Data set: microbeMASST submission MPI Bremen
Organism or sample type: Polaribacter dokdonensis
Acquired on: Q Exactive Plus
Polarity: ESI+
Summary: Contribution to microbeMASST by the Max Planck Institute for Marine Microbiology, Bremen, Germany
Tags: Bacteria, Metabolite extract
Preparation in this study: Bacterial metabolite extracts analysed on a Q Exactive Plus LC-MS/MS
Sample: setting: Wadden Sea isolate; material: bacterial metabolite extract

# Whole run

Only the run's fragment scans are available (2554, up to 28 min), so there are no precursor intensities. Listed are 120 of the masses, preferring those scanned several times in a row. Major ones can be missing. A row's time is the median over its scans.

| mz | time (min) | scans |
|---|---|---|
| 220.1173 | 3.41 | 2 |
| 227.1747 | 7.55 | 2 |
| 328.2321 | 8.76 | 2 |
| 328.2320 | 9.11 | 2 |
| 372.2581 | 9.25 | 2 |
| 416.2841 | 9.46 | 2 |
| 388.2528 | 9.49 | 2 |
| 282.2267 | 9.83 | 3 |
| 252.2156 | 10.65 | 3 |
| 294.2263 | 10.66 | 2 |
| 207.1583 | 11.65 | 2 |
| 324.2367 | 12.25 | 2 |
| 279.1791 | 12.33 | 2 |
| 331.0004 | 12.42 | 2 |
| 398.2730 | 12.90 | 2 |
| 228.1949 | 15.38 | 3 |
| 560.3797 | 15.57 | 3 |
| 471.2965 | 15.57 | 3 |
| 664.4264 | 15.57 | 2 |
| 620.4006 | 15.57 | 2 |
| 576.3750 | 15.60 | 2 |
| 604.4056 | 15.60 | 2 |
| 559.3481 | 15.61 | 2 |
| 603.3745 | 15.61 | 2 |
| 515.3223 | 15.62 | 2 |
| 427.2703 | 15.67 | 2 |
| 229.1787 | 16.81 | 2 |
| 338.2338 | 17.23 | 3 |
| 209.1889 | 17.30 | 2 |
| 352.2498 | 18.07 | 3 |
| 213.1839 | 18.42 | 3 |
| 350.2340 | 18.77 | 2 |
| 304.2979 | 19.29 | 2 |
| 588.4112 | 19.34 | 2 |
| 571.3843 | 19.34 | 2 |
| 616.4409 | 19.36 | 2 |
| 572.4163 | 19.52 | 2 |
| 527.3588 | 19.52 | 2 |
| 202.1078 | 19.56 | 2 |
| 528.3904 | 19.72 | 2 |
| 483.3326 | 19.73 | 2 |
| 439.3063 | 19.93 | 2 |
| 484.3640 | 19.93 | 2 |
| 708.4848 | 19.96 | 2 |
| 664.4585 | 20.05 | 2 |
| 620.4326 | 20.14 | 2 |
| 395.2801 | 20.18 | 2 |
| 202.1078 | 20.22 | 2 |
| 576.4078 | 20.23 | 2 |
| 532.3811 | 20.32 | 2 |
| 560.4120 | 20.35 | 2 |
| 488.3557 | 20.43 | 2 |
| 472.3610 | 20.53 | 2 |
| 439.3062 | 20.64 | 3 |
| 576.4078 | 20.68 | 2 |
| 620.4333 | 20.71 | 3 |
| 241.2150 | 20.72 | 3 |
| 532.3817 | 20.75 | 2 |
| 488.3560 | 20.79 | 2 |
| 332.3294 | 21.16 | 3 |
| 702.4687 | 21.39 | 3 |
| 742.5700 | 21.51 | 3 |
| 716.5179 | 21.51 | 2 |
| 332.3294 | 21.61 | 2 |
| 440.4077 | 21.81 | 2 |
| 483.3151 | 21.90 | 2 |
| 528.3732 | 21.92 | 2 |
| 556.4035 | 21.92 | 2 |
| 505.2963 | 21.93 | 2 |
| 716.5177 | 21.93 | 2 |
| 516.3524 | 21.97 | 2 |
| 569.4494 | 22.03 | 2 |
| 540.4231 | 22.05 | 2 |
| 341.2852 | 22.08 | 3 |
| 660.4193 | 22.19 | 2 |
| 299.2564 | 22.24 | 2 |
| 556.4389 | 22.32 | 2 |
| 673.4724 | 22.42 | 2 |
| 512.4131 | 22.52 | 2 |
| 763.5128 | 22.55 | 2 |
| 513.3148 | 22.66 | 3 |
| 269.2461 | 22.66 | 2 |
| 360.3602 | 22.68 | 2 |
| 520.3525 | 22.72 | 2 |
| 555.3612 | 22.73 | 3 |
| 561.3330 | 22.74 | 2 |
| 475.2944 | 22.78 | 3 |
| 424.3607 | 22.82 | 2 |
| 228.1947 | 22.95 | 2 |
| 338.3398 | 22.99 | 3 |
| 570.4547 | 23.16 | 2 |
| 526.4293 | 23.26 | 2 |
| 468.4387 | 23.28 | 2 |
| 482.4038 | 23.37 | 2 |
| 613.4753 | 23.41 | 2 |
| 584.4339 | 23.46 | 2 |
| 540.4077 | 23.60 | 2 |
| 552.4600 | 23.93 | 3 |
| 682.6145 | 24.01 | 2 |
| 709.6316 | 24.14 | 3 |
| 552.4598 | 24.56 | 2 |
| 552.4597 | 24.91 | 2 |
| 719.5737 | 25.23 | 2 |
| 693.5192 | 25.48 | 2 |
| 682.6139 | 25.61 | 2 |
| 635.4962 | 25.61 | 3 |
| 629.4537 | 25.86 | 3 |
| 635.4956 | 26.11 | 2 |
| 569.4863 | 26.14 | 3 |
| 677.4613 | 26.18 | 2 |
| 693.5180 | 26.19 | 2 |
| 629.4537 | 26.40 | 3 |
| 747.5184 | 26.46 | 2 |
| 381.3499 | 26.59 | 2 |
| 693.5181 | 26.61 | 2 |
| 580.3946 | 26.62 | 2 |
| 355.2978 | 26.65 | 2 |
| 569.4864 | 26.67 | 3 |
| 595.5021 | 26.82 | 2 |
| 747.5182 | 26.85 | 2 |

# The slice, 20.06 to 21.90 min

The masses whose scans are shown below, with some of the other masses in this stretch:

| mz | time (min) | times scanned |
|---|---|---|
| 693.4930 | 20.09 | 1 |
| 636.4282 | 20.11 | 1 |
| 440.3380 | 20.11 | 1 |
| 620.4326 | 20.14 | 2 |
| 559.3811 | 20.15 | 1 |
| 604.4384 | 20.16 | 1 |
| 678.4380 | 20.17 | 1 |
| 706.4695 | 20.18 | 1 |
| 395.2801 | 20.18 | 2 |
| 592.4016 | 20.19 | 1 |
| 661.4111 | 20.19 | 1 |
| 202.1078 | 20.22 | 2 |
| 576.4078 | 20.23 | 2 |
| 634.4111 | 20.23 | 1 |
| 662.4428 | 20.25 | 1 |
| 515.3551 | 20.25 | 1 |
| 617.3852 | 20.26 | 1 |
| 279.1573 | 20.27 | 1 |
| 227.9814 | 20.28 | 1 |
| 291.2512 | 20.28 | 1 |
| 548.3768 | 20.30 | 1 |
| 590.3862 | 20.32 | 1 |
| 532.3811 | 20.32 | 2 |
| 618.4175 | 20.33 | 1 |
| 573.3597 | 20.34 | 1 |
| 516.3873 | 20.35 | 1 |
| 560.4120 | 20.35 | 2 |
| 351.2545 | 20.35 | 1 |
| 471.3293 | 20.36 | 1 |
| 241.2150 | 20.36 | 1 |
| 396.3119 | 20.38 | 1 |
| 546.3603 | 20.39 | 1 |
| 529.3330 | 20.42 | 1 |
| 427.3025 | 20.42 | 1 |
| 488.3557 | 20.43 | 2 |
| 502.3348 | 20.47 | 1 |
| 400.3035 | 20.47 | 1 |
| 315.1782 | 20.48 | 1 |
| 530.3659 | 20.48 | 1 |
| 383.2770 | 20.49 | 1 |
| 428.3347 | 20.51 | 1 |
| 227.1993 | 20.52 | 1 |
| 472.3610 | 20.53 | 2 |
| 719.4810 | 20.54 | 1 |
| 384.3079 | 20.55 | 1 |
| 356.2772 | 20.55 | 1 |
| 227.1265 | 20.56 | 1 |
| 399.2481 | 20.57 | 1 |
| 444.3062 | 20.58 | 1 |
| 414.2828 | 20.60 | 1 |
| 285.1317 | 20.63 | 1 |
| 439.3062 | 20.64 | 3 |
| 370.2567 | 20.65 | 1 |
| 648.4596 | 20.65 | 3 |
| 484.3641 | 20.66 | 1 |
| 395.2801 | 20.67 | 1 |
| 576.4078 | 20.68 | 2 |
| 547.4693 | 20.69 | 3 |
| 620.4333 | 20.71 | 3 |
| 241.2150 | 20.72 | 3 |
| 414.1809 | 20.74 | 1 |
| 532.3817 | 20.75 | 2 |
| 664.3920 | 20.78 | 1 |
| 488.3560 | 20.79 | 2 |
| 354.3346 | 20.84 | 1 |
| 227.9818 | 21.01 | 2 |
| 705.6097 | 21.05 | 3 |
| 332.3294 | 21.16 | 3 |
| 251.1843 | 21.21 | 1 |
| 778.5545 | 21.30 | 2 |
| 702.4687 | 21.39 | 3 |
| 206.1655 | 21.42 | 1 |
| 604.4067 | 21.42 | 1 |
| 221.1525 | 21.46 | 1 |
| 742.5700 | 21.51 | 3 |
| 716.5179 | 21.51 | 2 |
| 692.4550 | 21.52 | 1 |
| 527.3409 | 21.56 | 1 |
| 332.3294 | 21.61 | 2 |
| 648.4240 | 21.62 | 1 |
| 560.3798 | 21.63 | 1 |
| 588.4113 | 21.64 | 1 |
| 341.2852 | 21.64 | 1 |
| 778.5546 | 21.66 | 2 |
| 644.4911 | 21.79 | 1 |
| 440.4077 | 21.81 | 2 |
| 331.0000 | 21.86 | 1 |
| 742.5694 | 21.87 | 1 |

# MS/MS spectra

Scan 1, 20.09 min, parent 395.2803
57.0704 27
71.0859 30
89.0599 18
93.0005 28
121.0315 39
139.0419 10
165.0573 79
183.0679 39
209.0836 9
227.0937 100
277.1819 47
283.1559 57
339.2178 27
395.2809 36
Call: Ranked ion formulas (unconfirmed): C20H43O5S+ 0.16. Small ions: 89.0599 C4H9O2+, 71.0859 C5H11+, 57.0704 C4H9+.

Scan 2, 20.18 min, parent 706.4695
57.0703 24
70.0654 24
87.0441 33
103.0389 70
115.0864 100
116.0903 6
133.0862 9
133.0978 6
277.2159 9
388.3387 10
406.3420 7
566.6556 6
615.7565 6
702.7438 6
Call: Best ion formula, uncertain: C36H68NO12+. A better scan would help confirm this. Estimated probability 0.82.

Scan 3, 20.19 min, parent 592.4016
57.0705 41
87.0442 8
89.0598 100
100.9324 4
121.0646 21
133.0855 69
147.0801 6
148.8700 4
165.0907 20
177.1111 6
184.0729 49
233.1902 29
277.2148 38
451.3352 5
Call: Small ions: 121.0646 C8H9O+, 89.0598 C4H9O2+, 87.0442 C4H7O2+, 57.0705 C4H9+.

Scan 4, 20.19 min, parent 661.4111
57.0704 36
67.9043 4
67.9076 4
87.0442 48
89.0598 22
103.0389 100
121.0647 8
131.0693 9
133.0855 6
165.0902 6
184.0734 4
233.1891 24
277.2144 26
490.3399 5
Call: Ion C34H61O12+, likely [M+H]+ of C34H60O12; structure open. Estimated probability 0.94.
Candidates for C34H60O12 [M+H]+, with the chance of each:
CC(C)(C)CC(C)(C)c1ccc(OCCOCCOCCOCCOCCOCCOCCOCCOCCOCC(=O)O)cc1 (in silico), p=0.16
CCCCCCCCc1ccc(OCCOCCOCCOCCOCCOCCOCCOCCOCCOCC(=O)O)cc1, p=0.15
other, p=0.69

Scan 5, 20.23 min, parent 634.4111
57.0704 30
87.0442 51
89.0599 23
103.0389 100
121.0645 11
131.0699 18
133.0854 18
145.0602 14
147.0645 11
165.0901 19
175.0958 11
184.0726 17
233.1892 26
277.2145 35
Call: Ion C32H60NO11+, likely [M+NH4]+ of C32H56O11; structure open. Estimated probability 0.97.
Candidates for C32H56O11 [M+NH4]+, with the chance of each:
CC(C)(C)CC(C)(C)c1ccc(OCCOCCOCCOCCOCCOCCOCCOCCOCC(=O)O)cc1 (in silico), p=0.09
CCCCCCCCc1ccccc1OCCOCCOCCOCCOCCOCCOCCOCCOCC(=O)O, p=0.06
CCCCCCCCc1ccc(OCCOCCOCCOCCOCCOCCOCCOCCOCC(=O)O)cc1, p=0.03
other, p=0.82

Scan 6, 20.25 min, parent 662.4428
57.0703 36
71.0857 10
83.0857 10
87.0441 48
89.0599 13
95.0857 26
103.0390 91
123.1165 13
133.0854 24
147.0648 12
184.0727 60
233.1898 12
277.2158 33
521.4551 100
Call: Small ions: 123.1165 C9H15+, 103.0390 C4H7O3+, 95.0857 C7H11+, 87.0441 C4H7O2+, 57.0703 C4H9+.

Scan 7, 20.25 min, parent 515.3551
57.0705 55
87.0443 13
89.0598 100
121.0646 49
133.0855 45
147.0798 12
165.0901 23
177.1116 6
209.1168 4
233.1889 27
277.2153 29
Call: Likely CC(C)(C)CC(C)(C)c1ccc(OCCOCCOCCOCCOCCOCCOCCO)cc1 (C28H50O8, [M+H]+). Estimated probability 0.72.
Candidates for C28H50O8 [M+H]+, with the chance of each:
CC(C)(C)CC(C)(C)c1ccc(OCCOCCOCCOCCOCCOCCOCCO)cc1, p=0.72
other, p=0.28

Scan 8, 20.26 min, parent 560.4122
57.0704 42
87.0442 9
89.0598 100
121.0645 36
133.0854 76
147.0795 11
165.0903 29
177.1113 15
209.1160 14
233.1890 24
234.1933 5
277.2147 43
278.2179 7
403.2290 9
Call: [M+NH4]+ of C30H54O8; best candidate, uncertain: CCOCCOCCOCCOCCOCCOCCOCCOc1ccc(C(C)(C)CC(C)(C)C)cc1. Estimated probability 0.56.
Candidates for C30H54O8 [M+NH4]+, with the chance of each:
CCOCCOCCOCCOCCOCCOCCOCCOc1ccc(C(C)(C)CC(C)(C)C)cc1, p=0.56
other, p=0.44

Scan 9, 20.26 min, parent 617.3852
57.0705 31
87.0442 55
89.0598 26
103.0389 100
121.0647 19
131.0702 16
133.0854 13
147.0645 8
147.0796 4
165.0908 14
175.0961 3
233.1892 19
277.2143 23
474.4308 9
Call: Elutes with scan 5, and together they fit one molecule, C32H56O11, as [M+NH4]+ there and [M+H]+ here. That would make the ion C32H57O11+.
Candidates for C32H56O11 [M+H]+, with the chance of each:
CCCCCCCCc1ccccc1OCCOCCOCCOCCOCCOCCOCCOCCOCC(=O)O, p=0.17
CC(C)(C)CC(C)(C)c1ccc(OCCOCCOCCOCCOCCOCCOCCOCCOCC(=O)O)cc1 (in silico), p=0.15
CCCCCCCCc1ccc(OCCOCCOCCOCCOCCOCCOCCOCCOCC(=O)O)cc1, p=0.10
other, p=0.58

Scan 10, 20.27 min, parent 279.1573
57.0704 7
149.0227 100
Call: Tentatively Dibutyl phthalate, CCCCOC(=O)c1ccccc1C(=O)OCCCC or a related isomer (C16H22O4, [M+H]+). Estimated probability 0.52. Likely class: Benzene and substituted derivatives.
Candidates for C16H22O4 [M+H]+, with the chance of each:
Dibutyl phthalate, CCCCOC(=O)c1ccccc1C(=O)OCCCC, p=0.41
Diisobutyl phthalate, CC(C)COC(=O)c1ccccc1C(=O)OCC(C)C, p=0.07
Octyl hydrogen phthalate, CCCCCCCCOC(=O)c1ccccc1C(=O)O, p=0.04
other, p=0.48

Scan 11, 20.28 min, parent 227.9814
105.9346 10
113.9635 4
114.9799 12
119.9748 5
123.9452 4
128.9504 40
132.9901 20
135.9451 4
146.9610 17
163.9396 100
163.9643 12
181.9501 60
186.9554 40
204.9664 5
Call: Reads as inorganic or metal-containing ion. Estimated probability 0.80.

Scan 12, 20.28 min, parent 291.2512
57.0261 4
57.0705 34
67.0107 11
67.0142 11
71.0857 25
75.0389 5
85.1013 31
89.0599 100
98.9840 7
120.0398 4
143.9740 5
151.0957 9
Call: Likely 2-[2-(2-decoxyethoxy)ethoxy]ethanol, CCCCCCCCCCOCCOCCOCCO or a close isomer (C16H34O4, [M+H]+). Estimated probability 0.71.

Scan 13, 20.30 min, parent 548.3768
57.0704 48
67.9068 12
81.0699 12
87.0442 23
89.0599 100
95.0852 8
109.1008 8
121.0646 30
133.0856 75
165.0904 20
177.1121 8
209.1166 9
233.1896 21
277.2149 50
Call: Ion C28H54NO9+, likely [M+NH4]+ of C28H50O9; structure open. Estimated probability 0.83.

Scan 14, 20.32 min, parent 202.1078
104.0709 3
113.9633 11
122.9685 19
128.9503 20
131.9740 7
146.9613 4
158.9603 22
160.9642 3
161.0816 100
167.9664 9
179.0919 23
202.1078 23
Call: Composition C10H12N5+; not identified further. Estimated probability 0.94.

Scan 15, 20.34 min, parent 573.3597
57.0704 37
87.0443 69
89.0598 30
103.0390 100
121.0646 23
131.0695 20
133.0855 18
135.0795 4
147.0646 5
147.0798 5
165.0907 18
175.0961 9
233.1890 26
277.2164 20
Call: Composition C30H53O10+; not identified further. Estimated probability 1.00.

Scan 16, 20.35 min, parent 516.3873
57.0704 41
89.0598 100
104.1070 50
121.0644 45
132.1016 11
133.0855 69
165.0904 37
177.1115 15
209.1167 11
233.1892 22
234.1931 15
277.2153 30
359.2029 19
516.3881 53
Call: Composition C28H54NO7+; not identified further. Estimated probability 0.99. Likely class: Benzene and substituted derivatives.

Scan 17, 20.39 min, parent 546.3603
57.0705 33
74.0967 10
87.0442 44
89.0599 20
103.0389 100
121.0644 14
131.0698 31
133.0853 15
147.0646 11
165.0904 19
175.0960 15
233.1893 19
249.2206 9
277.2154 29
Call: Ion C28H52NO9+, likely [M+NH4]+ of C28H48O9; structure open. Estimated probability 0.96.
Candidates for C28H48O9 [M+NH4]+, with the chance of each:
CC(C)(C)CC(C)(C)c1ccc(OCCOCCOCCOCCOCCOCCOCC(=O)O)cc1 (in silico), p=0.22
CCCCCCCCc1ccc(OCCOCCOCCOCCOCCOCCOCC(=O)O)cc1, p=0.06
other, p=0.72

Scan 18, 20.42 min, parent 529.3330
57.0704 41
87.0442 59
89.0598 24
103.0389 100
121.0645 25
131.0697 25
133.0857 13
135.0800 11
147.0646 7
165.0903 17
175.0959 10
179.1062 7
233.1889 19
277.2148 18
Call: Elutes with scan 17, and the two masses fit one molecule, C28H48O9, as [M+NH4]+ there and [M+H]+ here. That would make the ion C28H49O9+.

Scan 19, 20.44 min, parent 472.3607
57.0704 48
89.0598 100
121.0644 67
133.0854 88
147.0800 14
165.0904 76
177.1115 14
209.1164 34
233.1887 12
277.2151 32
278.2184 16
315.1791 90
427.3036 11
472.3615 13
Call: Ion C26H50NO6+, likely [M+NH4]+ of C26H46O6; structure open. Estimated probability 0.99.
Candidates for C26H46O6 [M+NH4]+, with the chance of each:
CCOCCOCCOCCOCCOCCOc1ccc(C(C)(C)CC(C)(C)C)cc1, p=0.50
other, p=0.50

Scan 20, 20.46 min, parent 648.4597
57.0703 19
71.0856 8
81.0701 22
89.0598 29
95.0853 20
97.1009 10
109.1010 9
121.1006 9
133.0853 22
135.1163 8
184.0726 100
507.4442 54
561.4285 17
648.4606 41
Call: Formula only (level 4): ion C34H67NO8P+; adduct uncertain.

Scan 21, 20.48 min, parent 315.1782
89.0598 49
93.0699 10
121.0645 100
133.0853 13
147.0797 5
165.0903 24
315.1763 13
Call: Composition C16H27O6+; not identified further. Estimated probability 1.00. Likely class: Phenol ethers.

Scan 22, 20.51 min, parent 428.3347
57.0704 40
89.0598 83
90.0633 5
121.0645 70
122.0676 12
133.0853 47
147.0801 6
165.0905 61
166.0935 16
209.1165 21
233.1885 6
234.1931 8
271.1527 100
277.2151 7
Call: Ion C24H46NO5+, likely [M+NH4]+ of C24H42O5; structure open. Estimated probability 0.99.
Candidates for C24H42O5 [M+NH4]+, with the chance of each:
CCOCCOCCOCCOCCOc1ccc(C(C)(C)CC(C)(C)C)cc1, p=0.16
other, p=0.84

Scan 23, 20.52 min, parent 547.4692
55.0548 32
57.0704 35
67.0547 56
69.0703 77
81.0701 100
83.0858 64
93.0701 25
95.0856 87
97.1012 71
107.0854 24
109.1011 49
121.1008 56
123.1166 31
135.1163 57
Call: Composition C35H63O4+; not identified further. Estimated probability 0.99. Likely class: Glycerolipids.

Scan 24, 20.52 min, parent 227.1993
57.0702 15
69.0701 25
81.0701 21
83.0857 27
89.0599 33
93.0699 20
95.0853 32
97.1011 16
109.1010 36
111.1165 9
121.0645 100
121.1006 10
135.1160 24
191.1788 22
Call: Ion C14H27O2+, likely [M+H]+ of C14H26O2; structure open. Estimated probability 0.91.
Candidates for C14H26O2 [M+H]+, with the chance of each:
delta-Tetradecalactone, CCCCCCCCCC1CCCC(=O)O1, p=0.05
other, p=0.95

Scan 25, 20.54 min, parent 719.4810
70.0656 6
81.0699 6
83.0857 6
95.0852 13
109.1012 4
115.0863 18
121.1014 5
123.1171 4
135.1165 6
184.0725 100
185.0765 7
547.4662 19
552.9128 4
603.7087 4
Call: Ranked ion formulas (unconfirmed): C40H67N2O9+ 0.24. Small ions: 115.0863 C5H11N2O+, 95.0852 C7H11+, 83.0857 C6H11+, 81.0699 C6H9+, 70.0656 C4H8N+.

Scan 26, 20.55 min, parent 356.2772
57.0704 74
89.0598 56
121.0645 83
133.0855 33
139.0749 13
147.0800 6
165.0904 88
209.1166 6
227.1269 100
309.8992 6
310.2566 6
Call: Composition C20H38NO4+; not identified further. Estimated probability 1.00.

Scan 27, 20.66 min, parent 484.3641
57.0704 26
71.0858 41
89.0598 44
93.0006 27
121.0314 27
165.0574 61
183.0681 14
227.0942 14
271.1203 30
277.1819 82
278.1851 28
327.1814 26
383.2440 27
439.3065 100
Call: Small ions: 89.0598 C4H9O2+, 71.0858 C5H11+, 57.0704 C4H9+.

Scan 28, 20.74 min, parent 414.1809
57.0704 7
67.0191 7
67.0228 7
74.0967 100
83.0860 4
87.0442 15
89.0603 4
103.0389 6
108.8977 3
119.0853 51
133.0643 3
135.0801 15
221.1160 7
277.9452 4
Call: Small ions: 135.0801 C9H11O+, 119.0853 C9H11+, 87.0442 C4H7O2+, 74.0967 C4H12N+, 57.0704 C4H9+.

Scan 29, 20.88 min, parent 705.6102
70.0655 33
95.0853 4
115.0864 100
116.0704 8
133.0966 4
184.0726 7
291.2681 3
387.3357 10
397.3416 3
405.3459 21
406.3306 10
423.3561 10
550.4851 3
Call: Ion C43H81N2O5+, likely [M+H]+ of C43H80N2O5; structure open. Estimated probability 0.96.
Candidates for C43H80N2O5 [M+H]+, with the chance of each:
CCCCCCCCC=CCCCCCCCC(=O)OC(C=CCCCCCCCC)CCCCCCCCC(=O)NC(CCCN)C(=O)O, p=0.17
CCCCCCCCC=CCCCCCCCC(=O)OC(CCCCCCCC=CCCCCCCCC)CC(=O)NC(CCCN)C(=O)O (in silico), p=0.08
CCCCCCC=CCC=CCCCCCCCCCC(=O)OC(CCCCCCCC)CCCCCCCC(=O)NC(CCCN)C(=O)O, p=0.04
other, p=0.71

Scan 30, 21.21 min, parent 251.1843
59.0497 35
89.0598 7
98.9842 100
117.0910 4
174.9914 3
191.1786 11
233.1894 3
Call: Composition C12H27O5+; not identified further. Much of the strong signal is not assigned to this ion.

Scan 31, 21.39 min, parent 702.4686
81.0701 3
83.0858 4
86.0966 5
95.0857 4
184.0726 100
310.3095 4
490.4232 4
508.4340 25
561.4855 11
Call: Ranked ion formulas (unconfirmed): C37H69NO9P+ 0.24.

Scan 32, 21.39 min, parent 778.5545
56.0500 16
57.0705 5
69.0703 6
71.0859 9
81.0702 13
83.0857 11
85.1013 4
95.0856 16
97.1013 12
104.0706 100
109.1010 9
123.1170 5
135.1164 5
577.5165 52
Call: Best ion formula, uncertain: C41H81NO10P+. Estimated probability 0.81.
Candidates for C41H80NO10P [M+H]+, with the chance of each:
CCCCCCCCC=CCCCCCCCC(=O)OC(COC(=O)CCCCCCCCCCCCCCC)COP(=O)(O)OCC(N)(CO)CO, p=0.18
CCCCCCCCC=CCCCCCCCC(=O)OCC(COP(=O)(O)OCC(N)(CO)CO)OC(=O)CCCCCCCCCCCCCCC, p=0.07
other, p=0.75

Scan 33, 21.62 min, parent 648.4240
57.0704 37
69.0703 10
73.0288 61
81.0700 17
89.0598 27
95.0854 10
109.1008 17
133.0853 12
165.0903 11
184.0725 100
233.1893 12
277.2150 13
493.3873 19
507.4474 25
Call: Small ions: 109.1008 C8H13+, 89.0598 C4H9O2+, 81.0700 C6H9+, 73.0288 C3H5O2+, 57.0704 C4H9+.

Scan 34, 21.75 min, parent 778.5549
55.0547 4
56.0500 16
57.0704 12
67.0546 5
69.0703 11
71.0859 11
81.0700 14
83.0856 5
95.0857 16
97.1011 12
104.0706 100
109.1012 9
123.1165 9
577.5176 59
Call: Best ion formula, uncertain: C41H81NO10P+. Estimated probability 0.81.
Candidates for C41H80NO10P [M+H]+, with the chance of each:
CCCCCCCCC=CCCCCCCCC(=O)OC(COC(=O)CCCCCCCCCCCCCCC)COP(=O)(O)OCC(N)(CO)CO, p=0.18
CCCCCCCCC=CCCCCCCCC(=O)OCC(COP(=O)(O)OCC(N)(CO)CO)OC(=O)CCCCCCCCCCCCCCC, p=0.07
other, p=0.75

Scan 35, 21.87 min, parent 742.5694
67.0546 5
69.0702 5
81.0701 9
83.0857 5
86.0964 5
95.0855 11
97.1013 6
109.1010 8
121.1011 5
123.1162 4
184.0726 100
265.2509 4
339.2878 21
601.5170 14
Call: Lipid: PC O-34:3 (C42H80NO7P, [M+H]+).

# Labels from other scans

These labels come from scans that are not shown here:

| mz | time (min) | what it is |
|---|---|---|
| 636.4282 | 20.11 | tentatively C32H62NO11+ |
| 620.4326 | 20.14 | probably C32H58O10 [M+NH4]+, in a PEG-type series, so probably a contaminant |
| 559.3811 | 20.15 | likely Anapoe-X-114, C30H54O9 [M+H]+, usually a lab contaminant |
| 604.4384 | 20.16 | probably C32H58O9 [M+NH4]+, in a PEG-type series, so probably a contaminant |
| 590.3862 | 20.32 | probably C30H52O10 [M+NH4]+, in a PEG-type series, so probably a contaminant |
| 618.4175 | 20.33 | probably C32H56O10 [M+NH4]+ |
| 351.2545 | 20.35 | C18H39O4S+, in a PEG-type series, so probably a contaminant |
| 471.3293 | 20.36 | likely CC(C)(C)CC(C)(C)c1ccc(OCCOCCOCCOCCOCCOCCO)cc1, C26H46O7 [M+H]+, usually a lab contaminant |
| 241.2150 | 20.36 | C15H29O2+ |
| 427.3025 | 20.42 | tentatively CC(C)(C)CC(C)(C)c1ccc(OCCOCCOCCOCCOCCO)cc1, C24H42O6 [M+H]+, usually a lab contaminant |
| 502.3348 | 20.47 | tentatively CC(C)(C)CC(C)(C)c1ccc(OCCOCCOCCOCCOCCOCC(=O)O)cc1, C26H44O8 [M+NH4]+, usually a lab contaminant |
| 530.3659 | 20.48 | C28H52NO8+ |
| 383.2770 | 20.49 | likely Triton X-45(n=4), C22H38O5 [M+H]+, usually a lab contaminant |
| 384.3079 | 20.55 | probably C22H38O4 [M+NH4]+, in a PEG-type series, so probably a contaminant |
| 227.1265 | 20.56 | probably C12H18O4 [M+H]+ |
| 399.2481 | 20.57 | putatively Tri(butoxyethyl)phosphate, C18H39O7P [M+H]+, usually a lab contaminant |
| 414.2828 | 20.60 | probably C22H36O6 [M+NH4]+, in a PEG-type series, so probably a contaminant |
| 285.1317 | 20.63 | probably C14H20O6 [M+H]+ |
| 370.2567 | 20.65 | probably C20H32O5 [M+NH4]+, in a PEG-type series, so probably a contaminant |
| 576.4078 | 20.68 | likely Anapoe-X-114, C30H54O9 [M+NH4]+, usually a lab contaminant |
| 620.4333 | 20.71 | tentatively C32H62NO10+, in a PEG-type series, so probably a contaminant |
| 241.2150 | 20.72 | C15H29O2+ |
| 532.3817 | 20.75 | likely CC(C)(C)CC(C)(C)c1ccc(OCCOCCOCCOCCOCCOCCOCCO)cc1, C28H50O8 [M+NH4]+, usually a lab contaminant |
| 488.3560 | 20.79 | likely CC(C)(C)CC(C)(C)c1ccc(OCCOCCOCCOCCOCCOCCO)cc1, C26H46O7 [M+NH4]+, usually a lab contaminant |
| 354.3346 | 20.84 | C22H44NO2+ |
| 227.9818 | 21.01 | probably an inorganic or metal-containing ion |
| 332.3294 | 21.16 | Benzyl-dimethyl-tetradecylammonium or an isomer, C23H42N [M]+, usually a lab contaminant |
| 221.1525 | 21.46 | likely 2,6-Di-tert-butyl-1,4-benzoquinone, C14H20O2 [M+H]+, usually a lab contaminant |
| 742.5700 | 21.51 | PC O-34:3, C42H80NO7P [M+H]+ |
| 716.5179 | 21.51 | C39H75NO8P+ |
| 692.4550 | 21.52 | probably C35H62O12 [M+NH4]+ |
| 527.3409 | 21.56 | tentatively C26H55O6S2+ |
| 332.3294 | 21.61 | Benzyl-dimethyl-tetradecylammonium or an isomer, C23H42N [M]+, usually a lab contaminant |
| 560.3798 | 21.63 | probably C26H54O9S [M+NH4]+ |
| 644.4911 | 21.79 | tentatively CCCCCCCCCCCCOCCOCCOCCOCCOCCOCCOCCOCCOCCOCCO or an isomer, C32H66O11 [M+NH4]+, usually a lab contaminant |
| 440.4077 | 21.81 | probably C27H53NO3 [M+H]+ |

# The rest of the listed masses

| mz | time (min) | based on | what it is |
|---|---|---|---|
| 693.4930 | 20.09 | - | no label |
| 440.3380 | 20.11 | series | likely a PEG-type polymer or detergent, in a series with steps of C2H4O |
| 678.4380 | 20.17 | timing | probably [M+NH4]+ of the molecule that gives 661.4111 (C34H60O12), in a PEG-type series, so probably a contaminant |
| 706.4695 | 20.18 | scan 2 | tentatively C36H68NO12+ |
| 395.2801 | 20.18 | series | likely a PEG-type polymer or detergent, in a series with steps of C2H4O |
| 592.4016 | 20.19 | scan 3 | no label |
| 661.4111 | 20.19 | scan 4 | probably C34H60O12 [M+H]+, in a PEG-type series, so probably a contaminant |
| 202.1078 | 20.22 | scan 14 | C10H12N5+ |
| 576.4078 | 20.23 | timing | probably [M+NH4]+ of the molecule that gives 559.3811 (likely Anapoe-X-114), usually a lab contaminant |
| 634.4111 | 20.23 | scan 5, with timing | probably [M+NH4]+ of the molecule that gives 617.3852 (C32H56O11), in a PEG-type series, so probably a contaminant |
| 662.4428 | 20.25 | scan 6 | no label |
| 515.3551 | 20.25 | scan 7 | likely CC(C)(C)CC(C)(C)c1ccc(OCCOCCOCCOCCOCCOCCOCCO)cc1, C28H50O8 [M+H]+, usually a lab contaminant |
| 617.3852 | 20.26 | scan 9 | probably C32H56O11 [M+H]+, in a PEG-type series, so probably a contaminant |
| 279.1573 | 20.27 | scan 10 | tentatively Dibutyl phthalate or an isomer, C16H22O4 [M+H]+, usually a lab contaminant |
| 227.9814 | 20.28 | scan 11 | probably an inorganic or metal-containing ion |
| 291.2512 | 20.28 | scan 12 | likely 2-[2-(2-decoxyethoxy)ethoxy]ethanol or an isomer, C16H34O4 [M+H]+, usually a lab contaminant |
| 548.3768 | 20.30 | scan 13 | probably C28H50O9 [M+NH4]+ |
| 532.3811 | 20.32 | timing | probably [M+NH4]+ of the molecule that gives 515.3551 (C28H50O8), usually a lab contaminant |
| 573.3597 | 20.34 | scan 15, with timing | probably [M+H]+ of the molecule that gives 590.3862 (C30H52O10), in a PEG-type series, so probably a contaminant |
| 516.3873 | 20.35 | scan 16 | C28H54NO7+, in a PEG-type series, so probably a contaminant |
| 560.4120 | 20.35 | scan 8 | tentatively CCOCCOCCOCCOCCOCCOCCOCCOc1ccc(C(C)(C)CC(C)(C)C)cc1, C30H54O8 [M+NH4]+, usually a lab contaminant |
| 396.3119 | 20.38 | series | likely a PEG-type polymer or detergent, in a series with steps of C2H4O |
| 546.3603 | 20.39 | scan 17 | probably C28H48O9 [M+NH4]+, in a PEG-type series, so probably a contaminant |
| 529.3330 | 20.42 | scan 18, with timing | probably [M+H]+ of the molecule that gives 546.3603 (C28H48O9), in a PEG-type series, so probably a contaminant |
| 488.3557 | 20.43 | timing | probably [M+NH4]+ of the molecule that gives 471.3293 (C26H46O7), usually a lab contaminant |
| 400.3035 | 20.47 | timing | probably [M+NH4]+ of the molecule that gives 383.2770 (likely Triton X-45(n=4)), usually a lab contaminant |
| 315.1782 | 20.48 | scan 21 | C16H27O6+ |
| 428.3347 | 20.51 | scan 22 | probably C24H42O5 [M+NH4]+, in a PEG-type series, so probably a contaminant |
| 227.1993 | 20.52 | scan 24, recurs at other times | probably C14H26O2 [M+H]+ (perhaps background, or a peak's tail) |
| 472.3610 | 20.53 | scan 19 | probably C26H46O6 [M+NH4]+, in a PEG-type series, so probably a contaminant |
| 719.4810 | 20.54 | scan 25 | no label |
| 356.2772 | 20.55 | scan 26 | C20H38NO4+, in a PEG-type series, so probably a contaminant |
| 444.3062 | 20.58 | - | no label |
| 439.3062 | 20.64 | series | likely a PEG-type polymer or detergent, in a series with steps of C2H4O |
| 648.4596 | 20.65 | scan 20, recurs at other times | C34H67NO8P+ (perhaps background, or a peak's tail) |
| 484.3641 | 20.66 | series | likely a PEG-type polymer or detergent, in a series with steps of C2H4O |
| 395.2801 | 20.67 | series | likely a PEG-type polymer or detergent, in a series with steps of C2H4O |
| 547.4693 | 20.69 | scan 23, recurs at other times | C35H63O4+ (perhaps background, or a peak's tail) |
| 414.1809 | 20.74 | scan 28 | no label |
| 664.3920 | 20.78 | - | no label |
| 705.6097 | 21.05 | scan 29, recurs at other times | probably C43H80N2O5 [M+H]+ (perhaps background, or a peak's tail) |
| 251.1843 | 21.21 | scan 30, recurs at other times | probably C12H27O5+ (the spectrum may be mixed) (perhaps background, or a peak's tail) |
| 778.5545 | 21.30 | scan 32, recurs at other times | tentatively C41H81NO10P+ (perhaps background, or a peak's tail) |
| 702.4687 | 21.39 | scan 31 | no label |
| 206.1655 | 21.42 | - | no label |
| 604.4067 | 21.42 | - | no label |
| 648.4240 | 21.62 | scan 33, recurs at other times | no label (perhaps background, or a peak's tail) |
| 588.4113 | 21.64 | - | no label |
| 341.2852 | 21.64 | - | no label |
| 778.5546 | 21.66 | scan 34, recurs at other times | tentatively C41H81NO10P+ (perhaps background, or a peak's tail) |
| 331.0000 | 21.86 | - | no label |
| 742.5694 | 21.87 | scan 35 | PC O-34:3, C42H80NO7P [M+H]+ |

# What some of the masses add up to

- At 20.15 min, 2 masses probably come from one molecule, likely Anapoe-X-114 (C30H54O9), usually a lab contaminant: 559.3811 [M+H]+ and 576.4078 [M+NH4]+.
- At 20.19 min, 2 masses probably come from one molecule, C34H60O12, in a PEG-type series, so probably a contaminant: 661.4111 [M+H]+ and 678.4380 [M+NH4]+.
- At 20.25 min, 2 masses probably come from one molecule, likely CC(C)(C)CC(C)(C)c1ccc(OCCOCCOCCOCCOCCOCCOCCO)cc1 (C28H50O8), usually a lab contaminant: 515.3551 [M+H]+ and 532.3811 [M+NH4]+.
- At 20.26 min, 2 masses probably come from one molecule, C32H56O11, in a PEG-type series, so probably a contaminant: 617.3852 [M+H]+ and 634.4111 [M+NH4]+.
- At 20.32 min, 2 masses probably come from one molecule, C30H52O10, in a PEG-type series, so probably a contaminant: 590.3862 [M+NH4]+ and 573.3597 [M+H]+.
- At 20.36 min, 2 masses probably come from one molecule, likely CC(C)(C)CC(C)(C)c1ccc(OCCOCCOCCOCCOCCOCCO)cc1 (C26H46O7), usually a lab contaminant: 471.3293 [M+H]+ and 488.3557 [M+NH4]+.
- At 20.39 min, 2 masses probably come from one molecule, C28H48O9, in a PEG-type series, so probably a contaminant: 546.3603 [M+NH4]+ and 529.3330 [M+H]+.
- At 20.49 min, 2 masses probably come from one molecule, likely Triton X-45(n=4) (C22H38O5), usually a lab contaminant: 383.2770 [M+H]+ and 400.3035 [M+NH4]+.